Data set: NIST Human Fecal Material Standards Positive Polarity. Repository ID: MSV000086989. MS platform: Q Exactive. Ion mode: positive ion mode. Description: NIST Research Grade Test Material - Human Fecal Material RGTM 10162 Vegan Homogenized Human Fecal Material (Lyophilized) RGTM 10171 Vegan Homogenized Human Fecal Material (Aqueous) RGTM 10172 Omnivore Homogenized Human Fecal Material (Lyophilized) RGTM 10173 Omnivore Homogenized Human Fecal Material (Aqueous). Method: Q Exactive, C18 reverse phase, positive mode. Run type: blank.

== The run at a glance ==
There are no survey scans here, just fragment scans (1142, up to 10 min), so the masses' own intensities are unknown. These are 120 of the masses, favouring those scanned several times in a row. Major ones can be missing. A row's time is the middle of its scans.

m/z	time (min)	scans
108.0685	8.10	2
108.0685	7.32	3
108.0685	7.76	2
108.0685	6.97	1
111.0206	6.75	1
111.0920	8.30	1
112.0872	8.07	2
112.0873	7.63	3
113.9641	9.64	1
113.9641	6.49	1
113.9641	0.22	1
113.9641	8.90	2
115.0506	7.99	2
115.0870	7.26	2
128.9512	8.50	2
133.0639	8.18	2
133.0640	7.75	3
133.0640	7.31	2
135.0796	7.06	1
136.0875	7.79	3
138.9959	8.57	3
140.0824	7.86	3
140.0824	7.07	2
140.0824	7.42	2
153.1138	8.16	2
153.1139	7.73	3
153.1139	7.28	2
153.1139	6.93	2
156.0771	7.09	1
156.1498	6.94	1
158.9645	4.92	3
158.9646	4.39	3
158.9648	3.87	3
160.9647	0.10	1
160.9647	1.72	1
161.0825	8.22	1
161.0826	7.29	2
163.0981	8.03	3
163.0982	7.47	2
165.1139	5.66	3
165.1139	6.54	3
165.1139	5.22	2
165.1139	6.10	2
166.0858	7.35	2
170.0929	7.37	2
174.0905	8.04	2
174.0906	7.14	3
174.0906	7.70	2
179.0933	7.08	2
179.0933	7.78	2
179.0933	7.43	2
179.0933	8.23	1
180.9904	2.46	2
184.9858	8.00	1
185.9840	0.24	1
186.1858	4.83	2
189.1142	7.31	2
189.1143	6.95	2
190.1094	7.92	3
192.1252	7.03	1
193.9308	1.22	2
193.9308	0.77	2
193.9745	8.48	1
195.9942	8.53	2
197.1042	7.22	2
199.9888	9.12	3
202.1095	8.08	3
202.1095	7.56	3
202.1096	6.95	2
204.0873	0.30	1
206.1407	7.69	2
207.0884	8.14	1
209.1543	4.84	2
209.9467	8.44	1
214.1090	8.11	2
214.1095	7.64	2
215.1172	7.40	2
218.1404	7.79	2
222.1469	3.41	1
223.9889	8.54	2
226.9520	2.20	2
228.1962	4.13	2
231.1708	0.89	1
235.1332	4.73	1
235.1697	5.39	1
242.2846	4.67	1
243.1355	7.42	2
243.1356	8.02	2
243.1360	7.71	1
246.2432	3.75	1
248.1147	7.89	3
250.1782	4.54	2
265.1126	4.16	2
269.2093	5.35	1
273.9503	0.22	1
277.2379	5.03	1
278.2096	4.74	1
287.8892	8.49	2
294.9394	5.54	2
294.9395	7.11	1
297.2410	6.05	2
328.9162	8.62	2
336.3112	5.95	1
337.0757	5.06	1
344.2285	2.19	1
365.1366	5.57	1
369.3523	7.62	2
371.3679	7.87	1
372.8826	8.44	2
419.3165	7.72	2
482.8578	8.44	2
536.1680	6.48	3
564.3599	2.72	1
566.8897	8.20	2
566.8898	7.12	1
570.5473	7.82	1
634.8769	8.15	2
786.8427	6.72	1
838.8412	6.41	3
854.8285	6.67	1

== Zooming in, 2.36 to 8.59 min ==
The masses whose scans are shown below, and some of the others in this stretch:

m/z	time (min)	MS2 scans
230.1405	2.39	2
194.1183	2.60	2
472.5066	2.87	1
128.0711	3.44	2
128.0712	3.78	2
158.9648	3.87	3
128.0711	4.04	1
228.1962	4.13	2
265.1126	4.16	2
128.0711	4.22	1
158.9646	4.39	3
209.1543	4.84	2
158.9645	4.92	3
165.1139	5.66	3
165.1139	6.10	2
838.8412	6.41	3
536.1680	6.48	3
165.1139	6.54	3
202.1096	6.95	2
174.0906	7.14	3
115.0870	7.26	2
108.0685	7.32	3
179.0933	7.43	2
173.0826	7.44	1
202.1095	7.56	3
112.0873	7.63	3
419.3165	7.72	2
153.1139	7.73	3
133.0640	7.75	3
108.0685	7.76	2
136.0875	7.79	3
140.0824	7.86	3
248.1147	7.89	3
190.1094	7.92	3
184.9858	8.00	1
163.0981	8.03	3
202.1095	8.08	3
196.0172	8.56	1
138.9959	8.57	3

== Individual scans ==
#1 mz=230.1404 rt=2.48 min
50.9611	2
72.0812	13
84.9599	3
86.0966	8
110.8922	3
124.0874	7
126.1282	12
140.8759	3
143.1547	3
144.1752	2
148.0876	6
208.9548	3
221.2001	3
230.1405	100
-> The ion is C12H16N5+. Estimated probability 0.97.
Annotated peaks: 230.1405 = C12H16N5+ precursor | 148.0876 = C8H10N3+ (loss of C4H6N2) | 124.0874 = C6H10N3+ (loss of C6H6N2) | 86.0966 = C5H12N+ (loss of C7H4N4) | 72.0812 = C4H10N+ (loss of C8H6N4)

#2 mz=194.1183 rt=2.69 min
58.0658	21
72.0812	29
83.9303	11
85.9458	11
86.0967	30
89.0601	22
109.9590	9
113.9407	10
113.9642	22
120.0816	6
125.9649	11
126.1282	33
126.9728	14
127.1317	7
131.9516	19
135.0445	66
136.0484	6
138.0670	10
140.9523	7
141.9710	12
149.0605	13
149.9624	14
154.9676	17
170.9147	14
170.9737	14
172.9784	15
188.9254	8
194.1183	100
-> Ion C11H16NO2+, likely [M+H]+ of C11H15NO2; structure open. Estimated probability 0.93.
Annotated peaks: 194.1183 = C11H16NO2+ precursor | 149.0605 = C9H9O2+ (loss of C2H7N) | 138.0670 = C8H10O2+• | 135.0445 = C8H7O2+ (loss of C3H9N) | 120.0816 = C8H10N+ (loss of C3H6O2) | 86.0967 = C5H12N+ (loss of C6H4O2) | 72.0812 = C4H10N+ (loss of C7H6O2) | 58.0658 = C3H8N+ (loss of C8H8O2)

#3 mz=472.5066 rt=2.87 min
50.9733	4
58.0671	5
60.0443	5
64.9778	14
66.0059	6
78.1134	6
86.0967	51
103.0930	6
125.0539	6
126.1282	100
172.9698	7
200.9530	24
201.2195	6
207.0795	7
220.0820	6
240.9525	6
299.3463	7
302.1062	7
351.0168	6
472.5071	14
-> Ion formula probably C26H62N7+. This scan alone may not settle the call. Estimated probability 0.73.
Candidates for C26H61N7 [M+H]+, with the chance of each: 13% CNCCCCNCCCCNCCCCNCCCCNCCCCNCCCCNC (in silico) | 87% something else
Annotated peaks: 472.5071 = C26H62N7+ precursor | 126.1282 = C8H16N+ | 86.0967 = C5H12N+

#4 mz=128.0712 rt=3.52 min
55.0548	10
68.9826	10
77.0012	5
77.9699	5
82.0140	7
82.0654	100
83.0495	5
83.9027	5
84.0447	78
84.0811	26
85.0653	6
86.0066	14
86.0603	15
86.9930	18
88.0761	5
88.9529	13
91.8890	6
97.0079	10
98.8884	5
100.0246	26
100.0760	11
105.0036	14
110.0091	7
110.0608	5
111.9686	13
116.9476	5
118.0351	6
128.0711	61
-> The ion is C6H10NO2+. Estimated probability 1.00. Likely class: Carboxylic acids and derivatives.
Annotated peaks: 128.0711 = C6H10NO2+ precursor | 110.0608 = C6H8NO+ (loss of H2O) | 100.0760 = C5H10NO+ (loss of CO) | 86.0603 = C4H8NO+ (loss of C2H2O) | 85.0653 = C5H9O+ (loss of HNCO) | 84.0811 = C5H10N+ (loss of CO2) | 84.0447 = C4H6NO+ (loss of C2H4O) | 83.0495 = C5H7O+ (loss of CH3NO) | 82.0654 = C5H8N+ (loss of CH2O2) | 55.0548 = C4H7+ (loss of C2H3NO2)

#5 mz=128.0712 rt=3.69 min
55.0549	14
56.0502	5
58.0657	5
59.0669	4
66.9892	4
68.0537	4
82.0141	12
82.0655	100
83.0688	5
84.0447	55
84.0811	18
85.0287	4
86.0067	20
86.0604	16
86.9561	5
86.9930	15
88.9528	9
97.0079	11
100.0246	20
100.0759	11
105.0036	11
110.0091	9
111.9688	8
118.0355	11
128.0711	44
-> The ion is C6H10NO2+. Estimated probability 1.00. Likely class: Carboxylic acids and derivatives.
Annotated peaks: 128.0711 = C6H10NO2+ precursor | 100.0759 = C5H10NO+ (loss of CO) | 86.0604 = C4H8NO+ (loss of C2H2O) | 85.0287 = C4H5O2+ (loss of C2H5N) | 84.0811 = C5H10N+ (loss of CO2) | 84.0447 = C4H6NO+ (loss of C2H4O) | 82.0655 = C5H8N+ (loss of CH2O2) | 58.0657 = C3H8N+ (loss of C3H2O2) | 56.0502 = C3H6N+ (loss of C3H4O2) | 55.0549 = C4H7+ (loss of C2H3NO2)

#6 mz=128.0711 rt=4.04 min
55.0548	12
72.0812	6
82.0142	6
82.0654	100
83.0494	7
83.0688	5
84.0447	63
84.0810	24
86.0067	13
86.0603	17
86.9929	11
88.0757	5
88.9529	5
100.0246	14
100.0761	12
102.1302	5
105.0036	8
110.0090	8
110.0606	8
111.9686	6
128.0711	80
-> The ion is C6H10NO2+. Estimated probability 1.00. Likely class: Carboxylic acids and derivatives.
Annotated peaks: 128.0711 = C6H10NO2+ precursor | 110.0606 = C6H8NO+ (loss of H2O) | 100.0761 = C5H10NO+ (loss of CO) | 86.0603 = C4H8NO+ (loss of C2H2O) | 84.0810 = C5H10N+ (loss of CO2) | 84.0447 = C4H6NO+ (loss of C2H4O) | 83.0494 = C5H7O+ (loss of CH3NO) | 82.0654 = C5H8N+ (loss of CH2O2) | 72.0812 = C4H10N+ (loss of C2O2) | 55.0548 = C4H7+ (loss of C2H3NO2)

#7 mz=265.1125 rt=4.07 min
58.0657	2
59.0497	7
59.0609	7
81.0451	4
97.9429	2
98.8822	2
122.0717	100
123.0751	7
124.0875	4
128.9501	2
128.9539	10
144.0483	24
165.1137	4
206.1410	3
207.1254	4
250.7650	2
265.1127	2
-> The ion is C12H17N4OS+. Estimated probability 1.00. Likely class: Diazines.
Annotated peaks: 265.1127 = C12H17N4OS+ precursor | 165.1137 = C8H13N4+ (loss of C4H4OS) | 144.0483 = C6H10NOS+ (loss of C6H7N3) | 124.0875 = C6H10N3+ (loss of C6H7NOS) | 122.0717 = C6H8N3+ (loss of C6H9NOS) | 59.0609 = C2H7N2+ | 59.0497 = C3H7O+

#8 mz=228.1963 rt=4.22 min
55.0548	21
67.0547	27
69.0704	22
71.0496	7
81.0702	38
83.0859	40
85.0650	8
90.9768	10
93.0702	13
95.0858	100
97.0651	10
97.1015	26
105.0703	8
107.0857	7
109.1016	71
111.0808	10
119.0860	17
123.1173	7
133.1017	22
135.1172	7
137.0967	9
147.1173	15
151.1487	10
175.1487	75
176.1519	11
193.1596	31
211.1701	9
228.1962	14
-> The ion is C13H26NO2+. Estimated probability 1.00. Likely class: Fatty Acyls.
Annotated peaks: 228.1962 = C13H26NO2+ precursor | 211.1701 = C13H23O2+ (loss of NH3) | 193.1596 = C13H21O+ (loss of H2O + NH3) | 175.1487 = C13H19+ (loss of 2 H2O + NH3) | 151.1487 = C11H19+ (loss of C2H7NO2) | 147.1173 = C11H15+ | 135.1172 = C10H15+ | 133.1017 = C10H13+ | 123.1173 = C9H15+ (loss of C4H11NO2) | 119.0860 = C9H11+ | 111.0808 = C7H11O+ (loss of C6H15NO) | 109.1016 = C8H13+ (loss of C5H13NO2) | 107.0857 = C8H11+ | 105.0703 = C8H9+ | 97.1015 = C7H13+ (loss of C6H13NO2) | 97.0651 = C6H9O+ (loss of C7H17NO) | 95.0858 = C7H11+ (loss of C6H15NO2) | 93.0702 = C7H9+ | 85.0650 = C5H9O+ (loss of C8H17NO) | 83.0859 = C6H11+ (loss of C7H15NO2) | 81.0702 = C6H9+ (loss of C7H17NO2) | 71.0496 = C4H7O+ (loss of C9H19NO) | 69.0704 = C5H9+ (loss of C8H17NO2) | 67.0547 = C5H7+ (loss of C8H19NO2) | 55.0548 = C4H7+ (loss of C9H19NO2)

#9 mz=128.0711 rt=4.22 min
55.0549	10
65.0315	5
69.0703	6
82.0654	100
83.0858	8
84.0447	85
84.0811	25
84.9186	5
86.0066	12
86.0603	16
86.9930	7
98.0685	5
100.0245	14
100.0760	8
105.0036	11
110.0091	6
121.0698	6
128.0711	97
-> The ion is C6H10NO2+. Estimated probability 1.00. Likely class: Carboxylic acids and derivatives.
Annotated peaks: 128.0711 = C6H10NO2+ precursor | 100.0760 = C5H10NO+ (loss of CO) | 86.0603 = C4H8NO+ (loss of C2H2O) | 84.0811 = C5H10N+ (loss of CO2) | 84.0447 = C4H6NO+ (loss of C2H4O) | 82.0654 = C5H8N+ (loss of CH2O2) | 69.0703 = C5H9+ (loss of CHNO2) | 55.0549 = C4H7+ (loss of C2H3NO2)

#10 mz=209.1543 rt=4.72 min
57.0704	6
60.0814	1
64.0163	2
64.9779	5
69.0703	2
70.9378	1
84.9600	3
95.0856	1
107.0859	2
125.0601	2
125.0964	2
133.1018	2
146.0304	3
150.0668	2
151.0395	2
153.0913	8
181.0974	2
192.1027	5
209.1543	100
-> Ion formula probably C13H21O2+. This scan alone may not settle the call.

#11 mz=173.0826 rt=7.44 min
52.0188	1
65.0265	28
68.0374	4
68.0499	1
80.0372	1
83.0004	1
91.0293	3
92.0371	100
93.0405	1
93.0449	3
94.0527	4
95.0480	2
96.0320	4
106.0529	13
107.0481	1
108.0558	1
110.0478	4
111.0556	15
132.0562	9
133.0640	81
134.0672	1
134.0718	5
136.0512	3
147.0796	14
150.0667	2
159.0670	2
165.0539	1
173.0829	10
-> Ion formula probably C9H9N4+. Possibly formed in the source. Estimated probability 0.75.
Annotated peaks: 173.0829 = C9H9N4+ precursor | 147.0796 = C8H9N3+• | 134.0718 = C7H8N3+ (loss of C2HN) | 133.0640 = C7H7N3+• | 132.0562 = C7H6N3+ (loss of C2H3N) | 106.0529 = C6H6N2+• | 92.0371 = C5H4N2+• | 65.0265 = C4H3N+•

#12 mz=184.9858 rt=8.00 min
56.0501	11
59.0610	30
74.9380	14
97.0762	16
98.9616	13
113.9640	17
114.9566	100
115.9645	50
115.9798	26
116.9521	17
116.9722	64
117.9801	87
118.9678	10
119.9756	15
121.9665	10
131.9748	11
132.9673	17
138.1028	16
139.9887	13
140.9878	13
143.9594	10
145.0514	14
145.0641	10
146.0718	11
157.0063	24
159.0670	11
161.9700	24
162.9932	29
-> Reads as inorganic or metal-containing ion. Estimated probability 0.80.

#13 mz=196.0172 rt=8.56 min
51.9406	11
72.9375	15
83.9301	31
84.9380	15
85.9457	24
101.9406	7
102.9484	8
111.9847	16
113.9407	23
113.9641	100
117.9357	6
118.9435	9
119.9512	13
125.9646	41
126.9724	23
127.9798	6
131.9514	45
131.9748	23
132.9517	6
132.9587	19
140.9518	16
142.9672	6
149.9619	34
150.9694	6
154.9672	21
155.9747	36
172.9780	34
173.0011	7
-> Reads as inorganic or metal-containing ion. Estimated probability 0.80.

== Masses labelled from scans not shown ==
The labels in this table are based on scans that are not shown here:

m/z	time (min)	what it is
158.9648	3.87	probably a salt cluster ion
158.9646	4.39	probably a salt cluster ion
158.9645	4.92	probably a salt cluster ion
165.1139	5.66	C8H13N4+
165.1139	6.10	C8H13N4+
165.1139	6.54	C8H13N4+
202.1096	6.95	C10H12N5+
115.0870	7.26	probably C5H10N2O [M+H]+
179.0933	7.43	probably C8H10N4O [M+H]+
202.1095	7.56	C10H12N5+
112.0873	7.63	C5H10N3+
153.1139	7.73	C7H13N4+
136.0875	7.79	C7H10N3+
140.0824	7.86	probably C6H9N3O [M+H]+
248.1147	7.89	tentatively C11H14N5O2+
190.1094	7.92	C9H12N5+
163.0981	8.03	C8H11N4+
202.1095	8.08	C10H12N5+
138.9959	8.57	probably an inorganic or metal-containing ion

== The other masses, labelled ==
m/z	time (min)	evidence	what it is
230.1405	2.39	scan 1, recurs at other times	C12H16N5+ (perhaps background, or a peak's tail)
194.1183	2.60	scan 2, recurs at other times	probably C11H15NO2 [M+H]+ (perhaps background, or a peak's tail)
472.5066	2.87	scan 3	tentatively C26H62N7+
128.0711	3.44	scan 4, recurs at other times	C6H10NO2+ (perhaps background, or a peak's tail)
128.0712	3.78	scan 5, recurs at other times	C6H10NO2+ (perhaps background, or a peak's tail)
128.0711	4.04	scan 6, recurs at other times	C6H10NO2+ (perhaps background, or a peak's tail)
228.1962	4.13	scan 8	C13H26NO2+
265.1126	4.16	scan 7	C12H17N4OS+
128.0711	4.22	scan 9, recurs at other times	C6H10NO2+ (perhaps background, or a peak's tail)
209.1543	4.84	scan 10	tentatively C13H21O2+
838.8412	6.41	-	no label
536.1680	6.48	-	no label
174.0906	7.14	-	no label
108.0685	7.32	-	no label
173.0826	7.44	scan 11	tentatively C9H9N4+
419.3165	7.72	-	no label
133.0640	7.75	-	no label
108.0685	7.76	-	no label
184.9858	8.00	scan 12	probably an inorganic or metal-containing ion
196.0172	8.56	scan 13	probably an inorganic or metal-containing ion